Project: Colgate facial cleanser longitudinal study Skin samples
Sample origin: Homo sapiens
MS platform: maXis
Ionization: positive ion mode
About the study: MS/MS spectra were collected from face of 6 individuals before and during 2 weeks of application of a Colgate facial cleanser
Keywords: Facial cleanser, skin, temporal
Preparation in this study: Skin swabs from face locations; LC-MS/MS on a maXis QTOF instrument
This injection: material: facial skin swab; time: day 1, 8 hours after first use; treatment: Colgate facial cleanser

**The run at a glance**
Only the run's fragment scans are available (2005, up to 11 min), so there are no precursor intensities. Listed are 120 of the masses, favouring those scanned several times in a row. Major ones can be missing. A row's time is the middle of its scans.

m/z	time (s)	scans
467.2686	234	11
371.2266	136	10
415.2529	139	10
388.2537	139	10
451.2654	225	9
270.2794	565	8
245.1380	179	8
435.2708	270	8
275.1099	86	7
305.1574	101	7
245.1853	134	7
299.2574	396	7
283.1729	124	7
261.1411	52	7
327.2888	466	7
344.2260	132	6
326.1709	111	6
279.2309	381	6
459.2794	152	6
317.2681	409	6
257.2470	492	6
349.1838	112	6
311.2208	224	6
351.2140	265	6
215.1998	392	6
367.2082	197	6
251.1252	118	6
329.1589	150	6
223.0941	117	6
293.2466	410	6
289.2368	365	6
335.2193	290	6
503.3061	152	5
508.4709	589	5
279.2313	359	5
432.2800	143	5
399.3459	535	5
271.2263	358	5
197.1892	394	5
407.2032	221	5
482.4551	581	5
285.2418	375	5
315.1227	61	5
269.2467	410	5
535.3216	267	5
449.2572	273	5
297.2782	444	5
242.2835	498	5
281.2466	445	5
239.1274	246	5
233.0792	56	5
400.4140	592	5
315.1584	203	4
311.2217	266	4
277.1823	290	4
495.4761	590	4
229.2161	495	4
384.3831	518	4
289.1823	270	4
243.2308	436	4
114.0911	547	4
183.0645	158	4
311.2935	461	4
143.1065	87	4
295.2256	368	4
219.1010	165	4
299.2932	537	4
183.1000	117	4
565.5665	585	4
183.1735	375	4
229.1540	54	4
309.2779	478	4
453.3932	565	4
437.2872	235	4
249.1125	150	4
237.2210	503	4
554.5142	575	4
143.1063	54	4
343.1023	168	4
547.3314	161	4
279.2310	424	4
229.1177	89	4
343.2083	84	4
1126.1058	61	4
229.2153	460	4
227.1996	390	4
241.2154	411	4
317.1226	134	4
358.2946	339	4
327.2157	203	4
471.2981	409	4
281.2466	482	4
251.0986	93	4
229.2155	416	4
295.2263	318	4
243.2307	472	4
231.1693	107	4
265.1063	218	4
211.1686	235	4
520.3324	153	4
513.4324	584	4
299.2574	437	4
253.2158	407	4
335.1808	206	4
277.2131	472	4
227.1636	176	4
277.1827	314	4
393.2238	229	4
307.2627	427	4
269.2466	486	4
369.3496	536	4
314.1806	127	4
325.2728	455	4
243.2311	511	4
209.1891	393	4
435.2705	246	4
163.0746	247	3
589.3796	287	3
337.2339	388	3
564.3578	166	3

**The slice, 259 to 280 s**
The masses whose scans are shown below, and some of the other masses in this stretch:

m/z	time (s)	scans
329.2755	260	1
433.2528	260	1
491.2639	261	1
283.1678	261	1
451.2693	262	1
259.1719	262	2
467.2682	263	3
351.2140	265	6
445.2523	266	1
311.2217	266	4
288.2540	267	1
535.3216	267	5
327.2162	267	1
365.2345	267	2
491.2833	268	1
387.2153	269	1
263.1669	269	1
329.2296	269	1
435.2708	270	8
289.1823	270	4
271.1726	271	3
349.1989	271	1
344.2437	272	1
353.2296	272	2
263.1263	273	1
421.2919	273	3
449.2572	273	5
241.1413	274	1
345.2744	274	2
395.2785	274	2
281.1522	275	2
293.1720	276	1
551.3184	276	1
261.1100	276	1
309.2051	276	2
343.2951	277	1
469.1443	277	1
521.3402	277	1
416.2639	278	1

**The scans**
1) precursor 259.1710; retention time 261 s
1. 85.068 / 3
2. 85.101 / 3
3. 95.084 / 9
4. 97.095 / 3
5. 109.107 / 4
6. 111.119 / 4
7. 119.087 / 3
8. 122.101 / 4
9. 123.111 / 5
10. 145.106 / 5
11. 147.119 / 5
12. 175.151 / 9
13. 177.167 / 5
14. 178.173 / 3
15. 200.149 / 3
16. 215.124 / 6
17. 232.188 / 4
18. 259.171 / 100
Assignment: Best ion formula, uncertain: C14H27O2S+. This ion alone may not settle the call.

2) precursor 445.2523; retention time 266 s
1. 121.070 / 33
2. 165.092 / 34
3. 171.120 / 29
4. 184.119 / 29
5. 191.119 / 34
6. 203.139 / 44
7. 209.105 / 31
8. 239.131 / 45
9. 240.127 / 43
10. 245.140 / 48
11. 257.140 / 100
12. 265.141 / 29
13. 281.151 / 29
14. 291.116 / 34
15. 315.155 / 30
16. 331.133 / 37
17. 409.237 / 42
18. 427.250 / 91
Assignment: No confident formula. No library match.

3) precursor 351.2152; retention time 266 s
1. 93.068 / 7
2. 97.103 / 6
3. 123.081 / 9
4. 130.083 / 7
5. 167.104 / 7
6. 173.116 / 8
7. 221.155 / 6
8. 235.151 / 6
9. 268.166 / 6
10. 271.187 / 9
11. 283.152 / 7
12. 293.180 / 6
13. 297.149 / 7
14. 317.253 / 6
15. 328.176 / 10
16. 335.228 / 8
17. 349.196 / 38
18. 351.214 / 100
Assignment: Best ion formula, uncertain: C20H31O5+. This scan alone may not settle the call.

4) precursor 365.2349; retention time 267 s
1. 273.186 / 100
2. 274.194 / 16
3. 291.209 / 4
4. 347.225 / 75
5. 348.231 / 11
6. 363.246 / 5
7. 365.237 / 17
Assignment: Best ion formula, uncertain: C21H33O5+. This scan alone may not settle the call.

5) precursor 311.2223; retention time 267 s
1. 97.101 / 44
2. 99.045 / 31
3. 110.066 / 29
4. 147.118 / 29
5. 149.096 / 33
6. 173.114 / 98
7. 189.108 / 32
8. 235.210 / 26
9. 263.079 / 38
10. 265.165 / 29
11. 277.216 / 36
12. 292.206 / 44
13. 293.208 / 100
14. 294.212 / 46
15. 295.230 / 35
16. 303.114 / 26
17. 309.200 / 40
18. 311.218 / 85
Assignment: Fragments with one fitting formula: 99.045 C5H7O2+, 97.101 C7H13+. No confident formula. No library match.

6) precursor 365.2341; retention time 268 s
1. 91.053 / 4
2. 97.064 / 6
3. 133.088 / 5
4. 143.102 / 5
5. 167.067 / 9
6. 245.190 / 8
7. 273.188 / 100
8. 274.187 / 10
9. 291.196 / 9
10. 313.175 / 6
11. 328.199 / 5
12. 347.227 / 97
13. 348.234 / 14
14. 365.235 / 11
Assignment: Best ion formula, uncertain: C21H33O5+. This scan alone may not settle the call. Much of the strong signal is not assigned to this ion.

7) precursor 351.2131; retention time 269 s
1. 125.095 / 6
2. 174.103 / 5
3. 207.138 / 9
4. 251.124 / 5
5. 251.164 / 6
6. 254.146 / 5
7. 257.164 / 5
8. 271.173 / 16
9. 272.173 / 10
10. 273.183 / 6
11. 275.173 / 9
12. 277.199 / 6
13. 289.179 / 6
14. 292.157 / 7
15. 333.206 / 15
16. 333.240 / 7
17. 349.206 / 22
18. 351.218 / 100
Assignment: Best ion formula, uncertain: C20H31O5+. This scan alone may not settle the call.

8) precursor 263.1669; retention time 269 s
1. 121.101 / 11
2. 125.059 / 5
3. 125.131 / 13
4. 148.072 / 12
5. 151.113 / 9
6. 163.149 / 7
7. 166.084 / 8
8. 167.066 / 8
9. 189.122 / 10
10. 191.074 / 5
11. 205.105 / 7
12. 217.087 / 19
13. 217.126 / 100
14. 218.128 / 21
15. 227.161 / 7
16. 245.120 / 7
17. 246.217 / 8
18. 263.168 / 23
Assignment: Neutral losses: C2H6O to 217.126. Fragments with one fitting formula: 151.113 C10H15O+. Ranked ion formulas (unconfirmed): C13H27O3S+ 0.22. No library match.

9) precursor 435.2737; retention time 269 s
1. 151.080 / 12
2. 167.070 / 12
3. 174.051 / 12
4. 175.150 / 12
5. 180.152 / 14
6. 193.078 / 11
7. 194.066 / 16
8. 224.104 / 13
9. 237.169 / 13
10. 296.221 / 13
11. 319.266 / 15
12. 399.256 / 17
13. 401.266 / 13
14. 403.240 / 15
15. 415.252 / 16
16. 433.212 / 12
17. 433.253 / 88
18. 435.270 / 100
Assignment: Best ion formula, uncertain: C25H39O6+. This scan alone may not settle the call.

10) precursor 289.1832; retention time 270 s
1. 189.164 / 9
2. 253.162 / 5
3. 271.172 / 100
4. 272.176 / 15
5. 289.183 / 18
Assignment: C15H29O3S+; most likely C15H28O3S as [M+H]+. No structure assigned. This scan alone may not settle the call. (p = 0.74).
Annotated peaks:
m/z 189.164 C14H21+
m/z 253.162 C15H25OS+ (2 H2O lost)
m/z 271.172 C15H27O2S+ (H2O lost)
m/z 289.183 precursor

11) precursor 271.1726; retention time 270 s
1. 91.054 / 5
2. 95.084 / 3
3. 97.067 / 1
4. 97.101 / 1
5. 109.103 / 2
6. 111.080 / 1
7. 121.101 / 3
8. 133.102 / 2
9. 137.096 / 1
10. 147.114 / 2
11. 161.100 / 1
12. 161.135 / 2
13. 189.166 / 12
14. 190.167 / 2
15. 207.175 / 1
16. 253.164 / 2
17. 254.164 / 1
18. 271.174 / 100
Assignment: Comes out with scan 10, and the two masses fit one molecule, C15H28O3S, as [M+H]+ there and [M+H-H2O]+ here. That would make the ion C15H27O2S+.
Annotated peaks:
m/z 91.054 C7H7+
m/z 97.101 C7H13+ (C8H14O2S lost)
m/z 111.080 C7H11O+ (C8H16OS lost)
m/z 121.101 C9H13+ (C6H14O2S lost)
m/z 133.102 C10H13+
m/z 137.096 C9H13O+ (C6H14OS lost)
m/z 161.135 C9H21S+ (C6H6O2 lost)
m/z 189.166 C11H25S+ (C4H2O2 lost)
m/z 207.175 C14H23O+ (CH4OS lost)
m/z 271.174 precursor

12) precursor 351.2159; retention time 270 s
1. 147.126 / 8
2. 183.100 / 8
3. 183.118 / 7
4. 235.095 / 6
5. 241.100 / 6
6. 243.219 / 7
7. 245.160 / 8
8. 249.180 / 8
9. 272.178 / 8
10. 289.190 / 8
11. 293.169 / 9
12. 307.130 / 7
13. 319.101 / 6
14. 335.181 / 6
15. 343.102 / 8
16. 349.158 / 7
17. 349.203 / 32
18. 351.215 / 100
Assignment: Best ion formula, uncertain: C20H31O5+.

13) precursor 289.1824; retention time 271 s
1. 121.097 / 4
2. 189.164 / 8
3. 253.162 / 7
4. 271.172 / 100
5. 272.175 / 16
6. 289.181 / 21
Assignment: Best ion formula, uncertain: C15H29O3S+. This scan alone may not settle the call. (p = 0.70).
Candidates for C15H28O3S [M+H]+, with the chance of each:
CCCCCCCC1(O)CC2CCCC(C1)S2(=O)=O (13%)
CCCCCCCCC1(O)CC2CCC(C1)S2(=O)=O (10%)
CC(C)CSCC(O)C1CCOC2(CCOCC2)C1 (3%)
none of these (74%)
Annotated peaks:
m/z 189.164 C14H21+
m/z 253.162 C15H25OS+ (2 H2O lost)
m/z 271.172 C15H27O2S+ (H2O lost)
m/z 289.181 precursor

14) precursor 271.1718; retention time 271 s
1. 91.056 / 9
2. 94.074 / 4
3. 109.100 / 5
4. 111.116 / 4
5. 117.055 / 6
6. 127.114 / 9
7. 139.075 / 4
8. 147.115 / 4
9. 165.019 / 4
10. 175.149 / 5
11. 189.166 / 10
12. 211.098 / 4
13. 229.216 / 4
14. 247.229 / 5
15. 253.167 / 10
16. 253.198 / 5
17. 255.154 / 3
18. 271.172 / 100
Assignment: Appears at about the same time as scan 10, and the two masses fit one molecule, C15H28O3S, as [M+H]+ there and [M+H-H2O]+ here. Going by this scan only: Fragments with one fitting formula: 111.116 C8H15+. No confident formula. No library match.

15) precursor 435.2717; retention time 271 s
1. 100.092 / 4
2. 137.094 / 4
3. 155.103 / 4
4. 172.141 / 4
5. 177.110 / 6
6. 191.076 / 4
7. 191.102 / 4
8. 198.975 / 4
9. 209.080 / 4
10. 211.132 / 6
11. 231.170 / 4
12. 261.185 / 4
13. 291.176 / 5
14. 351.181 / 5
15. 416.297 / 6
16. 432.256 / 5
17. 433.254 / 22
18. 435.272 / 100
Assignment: Best ion formula, uncertain: C25H39O6+. This scan alone may not settle the call.

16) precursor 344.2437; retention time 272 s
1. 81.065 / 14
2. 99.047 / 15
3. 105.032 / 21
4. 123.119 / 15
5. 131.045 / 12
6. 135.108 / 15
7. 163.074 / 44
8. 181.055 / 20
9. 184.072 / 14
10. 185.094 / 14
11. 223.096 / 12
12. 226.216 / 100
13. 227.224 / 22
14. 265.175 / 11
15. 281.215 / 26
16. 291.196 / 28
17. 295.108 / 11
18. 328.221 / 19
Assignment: Best ion formula, uncertain: C18H34NO5+. This scan alone may not settle the call. (p = 0.80).
Annotated peaks:
m/z 105.032 C7H5O+
m/z 163.074 C10H11O2+
m/z 226.216 C14H28NO+ (C4H6O4 lost)
m/z 291.196 C18H27O3+ (2 H2O + NH3 lost)

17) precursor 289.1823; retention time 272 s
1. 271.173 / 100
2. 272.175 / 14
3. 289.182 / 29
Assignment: Best ion formula, uncertain: C15H29O3S+. This scan alone may not settle the call. (p = 0.69).
Candidates for C15H28O3S [M+H]+, with the chance of each:
CCCCCCCC1(O)CC2CCCC(C1)S2(=O)=O (13%)
CCCCCCCCC1(O)CC2CCC(C1)S2(=O)=O (10%)
CC(C)CSCC(O)C1CCOC2(CCOCC2)C1 (3%)
none of these (74%)
Annotated peaks:
m/z 271.173 C15H27O2S+ (H2O lost)
m/z 289.182 precursor

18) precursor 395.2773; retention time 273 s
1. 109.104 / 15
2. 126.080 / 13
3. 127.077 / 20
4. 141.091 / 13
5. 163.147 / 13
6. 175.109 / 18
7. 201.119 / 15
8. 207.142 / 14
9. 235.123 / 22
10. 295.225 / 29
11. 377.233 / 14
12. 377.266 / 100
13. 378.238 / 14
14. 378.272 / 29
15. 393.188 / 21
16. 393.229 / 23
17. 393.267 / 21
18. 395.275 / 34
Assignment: Best ion formula, uncertain: C23H39O5+. This scan alone may not settle the call. Much of the strong signal is not assigned to this ion.

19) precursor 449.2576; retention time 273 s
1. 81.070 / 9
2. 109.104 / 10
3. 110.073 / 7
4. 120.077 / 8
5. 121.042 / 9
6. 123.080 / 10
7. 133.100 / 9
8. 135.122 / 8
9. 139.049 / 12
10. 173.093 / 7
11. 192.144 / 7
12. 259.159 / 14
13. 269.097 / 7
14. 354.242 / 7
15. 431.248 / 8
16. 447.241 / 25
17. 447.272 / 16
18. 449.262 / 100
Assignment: Neutral losses: H2O to 431.248. Fragments with one fitting formula: 81.070 C6H9+. No confident formula. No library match.

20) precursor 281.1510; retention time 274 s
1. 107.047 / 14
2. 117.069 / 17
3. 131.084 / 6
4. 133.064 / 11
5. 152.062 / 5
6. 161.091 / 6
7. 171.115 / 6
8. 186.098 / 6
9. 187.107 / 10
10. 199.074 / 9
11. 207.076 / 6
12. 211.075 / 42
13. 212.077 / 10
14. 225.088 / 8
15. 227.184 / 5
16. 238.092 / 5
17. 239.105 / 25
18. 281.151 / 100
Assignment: The ion is C19H21O2+. This scan alone may not settle the call. (p = 0.94).
Annotated peaks:
m/z 117.069 C9H9+ (C10H12O2 lost)
m/z 131.084 C10H11+ (C9H10O2 lost)
m/z 133.064 C9H9O+ (C10H12O lost)
m/z 171.115 C13H15+ (C6H6O2 lost)
m/z 199.074 C13H11O2+ (C6H10 lost)
m/z 211.075 C14H11O2+ (C5H10 lost)
m/z 239.105 C16H15O2+ (C3H6 lost)
m/z 281.151 precursor

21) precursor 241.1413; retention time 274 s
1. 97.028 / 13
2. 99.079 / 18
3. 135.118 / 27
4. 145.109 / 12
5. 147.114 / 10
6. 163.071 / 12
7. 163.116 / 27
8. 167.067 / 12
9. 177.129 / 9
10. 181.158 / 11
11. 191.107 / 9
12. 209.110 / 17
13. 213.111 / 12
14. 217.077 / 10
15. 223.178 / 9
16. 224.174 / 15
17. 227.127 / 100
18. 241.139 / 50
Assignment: Best ion formula, uncertain: C13H21O4+. This scan alone may not settle the call.

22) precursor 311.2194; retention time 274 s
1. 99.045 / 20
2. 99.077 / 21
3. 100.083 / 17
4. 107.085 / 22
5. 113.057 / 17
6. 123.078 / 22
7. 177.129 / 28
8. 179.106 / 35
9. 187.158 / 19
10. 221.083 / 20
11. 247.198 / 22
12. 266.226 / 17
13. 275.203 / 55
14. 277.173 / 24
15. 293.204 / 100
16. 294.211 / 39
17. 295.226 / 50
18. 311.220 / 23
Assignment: The ion is C18H31O4+. This scan alone may not settle the call.

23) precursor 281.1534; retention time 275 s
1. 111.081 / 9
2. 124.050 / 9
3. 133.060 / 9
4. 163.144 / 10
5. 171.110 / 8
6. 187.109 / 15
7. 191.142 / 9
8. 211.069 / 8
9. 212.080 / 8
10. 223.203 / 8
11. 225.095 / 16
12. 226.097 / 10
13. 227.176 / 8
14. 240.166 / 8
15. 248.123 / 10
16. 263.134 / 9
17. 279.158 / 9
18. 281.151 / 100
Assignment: Best ion formula, uncertain: C19H21O2+.

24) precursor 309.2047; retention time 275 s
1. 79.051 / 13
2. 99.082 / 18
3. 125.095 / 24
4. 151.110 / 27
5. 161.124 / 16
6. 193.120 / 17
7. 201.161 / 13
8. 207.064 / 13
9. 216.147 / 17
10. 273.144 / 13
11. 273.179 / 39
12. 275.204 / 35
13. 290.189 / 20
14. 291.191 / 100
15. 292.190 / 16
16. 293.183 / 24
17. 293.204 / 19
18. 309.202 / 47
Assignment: The ion is C18H29O4+. This scan alone may not settle the call. Much of the strong signal is not assigned to this ion.

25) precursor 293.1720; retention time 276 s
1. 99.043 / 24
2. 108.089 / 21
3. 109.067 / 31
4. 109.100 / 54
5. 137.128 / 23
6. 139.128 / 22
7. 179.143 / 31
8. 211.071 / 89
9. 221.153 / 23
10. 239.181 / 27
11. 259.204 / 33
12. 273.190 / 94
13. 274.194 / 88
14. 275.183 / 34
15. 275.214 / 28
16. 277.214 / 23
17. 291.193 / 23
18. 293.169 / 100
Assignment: No confident formula. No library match.

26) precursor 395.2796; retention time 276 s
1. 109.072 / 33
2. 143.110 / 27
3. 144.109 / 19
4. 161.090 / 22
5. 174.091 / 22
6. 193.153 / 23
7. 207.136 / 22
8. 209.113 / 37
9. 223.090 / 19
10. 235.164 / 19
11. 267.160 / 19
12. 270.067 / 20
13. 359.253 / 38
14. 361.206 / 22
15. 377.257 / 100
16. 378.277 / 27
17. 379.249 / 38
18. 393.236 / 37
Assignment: Best ion formula, uncertain: C23H39O5+. This scan alone may not settle the call. Much of the strong signal is not assigned to this ion.

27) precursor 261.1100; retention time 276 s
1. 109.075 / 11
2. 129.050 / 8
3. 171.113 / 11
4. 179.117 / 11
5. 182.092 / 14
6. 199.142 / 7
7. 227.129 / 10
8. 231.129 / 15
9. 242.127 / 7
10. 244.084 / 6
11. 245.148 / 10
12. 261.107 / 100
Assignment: Best ion formula, uncertain: C13H18NaO4+. This scan alone may not settle the call.

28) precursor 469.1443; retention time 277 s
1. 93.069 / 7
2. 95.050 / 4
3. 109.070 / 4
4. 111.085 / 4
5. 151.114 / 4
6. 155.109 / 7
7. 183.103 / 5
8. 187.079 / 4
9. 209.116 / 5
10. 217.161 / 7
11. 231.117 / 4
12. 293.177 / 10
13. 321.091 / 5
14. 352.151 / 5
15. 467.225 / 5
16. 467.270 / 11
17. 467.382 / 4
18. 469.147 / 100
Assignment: Fragments with one fitting formula: 95.050 C6H7O+, 93.069 C7H9+. No confident formula. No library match.

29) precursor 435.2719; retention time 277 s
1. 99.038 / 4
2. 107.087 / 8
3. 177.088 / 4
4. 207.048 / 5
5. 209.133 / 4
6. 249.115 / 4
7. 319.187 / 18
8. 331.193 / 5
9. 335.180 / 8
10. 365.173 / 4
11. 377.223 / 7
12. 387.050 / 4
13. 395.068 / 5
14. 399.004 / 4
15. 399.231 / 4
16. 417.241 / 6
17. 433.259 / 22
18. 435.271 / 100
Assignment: Best ion formula, uncertain: C25H39O6+. This scan alone may not settle the call.

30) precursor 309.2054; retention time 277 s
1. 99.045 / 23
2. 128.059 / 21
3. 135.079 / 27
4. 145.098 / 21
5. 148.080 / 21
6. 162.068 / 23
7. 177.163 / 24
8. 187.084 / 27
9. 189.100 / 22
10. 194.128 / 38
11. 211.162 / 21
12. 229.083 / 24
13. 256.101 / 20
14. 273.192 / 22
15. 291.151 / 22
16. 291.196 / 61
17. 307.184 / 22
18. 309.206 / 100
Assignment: Best ion formula, uncertain: C18H29O4+. Much of the strong signal is not assigned to this ion.

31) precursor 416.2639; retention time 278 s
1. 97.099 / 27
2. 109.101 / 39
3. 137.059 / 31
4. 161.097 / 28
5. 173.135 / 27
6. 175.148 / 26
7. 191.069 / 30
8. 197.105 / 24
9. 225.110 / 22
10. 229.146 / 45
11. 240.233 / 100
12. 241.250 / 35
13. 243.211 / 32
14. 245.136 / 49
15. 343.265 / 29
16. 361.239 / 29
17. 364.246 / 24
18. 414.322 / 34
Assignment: Neutral losses: C6H8O6 to 240.233. Fragments with one fitting formula: 109.101 C8H13+. No confident formula. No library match.

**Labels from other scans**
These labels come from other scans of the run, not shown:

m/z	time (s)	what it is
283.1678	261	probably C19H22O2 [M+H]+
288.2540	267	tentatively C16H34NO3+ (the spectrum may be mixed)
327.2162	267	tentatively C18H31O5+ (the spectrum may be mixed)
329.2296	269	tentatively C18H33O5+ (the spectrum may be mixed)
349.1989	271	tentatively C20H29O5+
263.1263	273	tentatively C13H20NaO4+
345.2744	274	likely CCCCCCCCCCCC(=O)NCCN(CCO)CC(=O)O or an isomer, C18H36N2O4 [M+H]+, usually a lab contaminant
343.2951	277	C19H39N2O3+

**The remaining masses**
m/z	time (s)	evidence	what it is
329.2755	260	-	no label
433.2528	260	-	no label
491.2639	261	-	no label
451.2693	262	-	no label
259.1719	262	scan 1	tentatively C14H27O2S+
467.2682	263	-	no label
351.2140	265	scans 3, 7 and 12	tentatively C20H31O5+
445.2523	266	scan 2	no label
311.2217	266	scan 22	probably C18H31O4+
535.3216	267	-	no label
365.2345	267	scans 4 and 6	tentatively C21H33O5+
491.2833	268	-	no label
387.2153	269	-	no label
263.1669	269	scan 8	no label
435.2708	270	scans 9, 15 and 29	tentatively C25H39O6+
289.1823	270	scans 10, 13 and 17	probably C15H28O3S [M+H]+
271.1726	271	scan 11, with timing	probably [M+H-H2O]+ of the molecule that gives 289.1823 (C15H28O3S)
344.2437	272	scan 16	tentatively C18H34NO5+
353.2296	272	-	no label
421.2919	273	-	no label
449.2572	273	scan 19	no label
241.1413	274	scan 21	tentatively C13H21O4+
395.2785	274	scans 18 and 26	tentatively C23H39O5+ (the spectrum may be mixed)
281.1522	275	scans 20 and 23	probably C19H21O2+
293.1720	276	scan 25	no label
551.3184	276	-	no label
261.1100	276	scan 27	tentatively C13H18NaO4+
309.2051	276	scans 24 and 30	probably C18H29O4+ (the spectrum may be mixed)
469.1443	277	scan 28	no label
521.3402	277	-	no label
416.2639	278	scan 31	no label

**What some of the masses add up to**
- At 270 s, 2 masses probably come from one molecule, C15H28O3S: 289.1823 [M+H]+ and 271.1726 [M+H-H2O]+.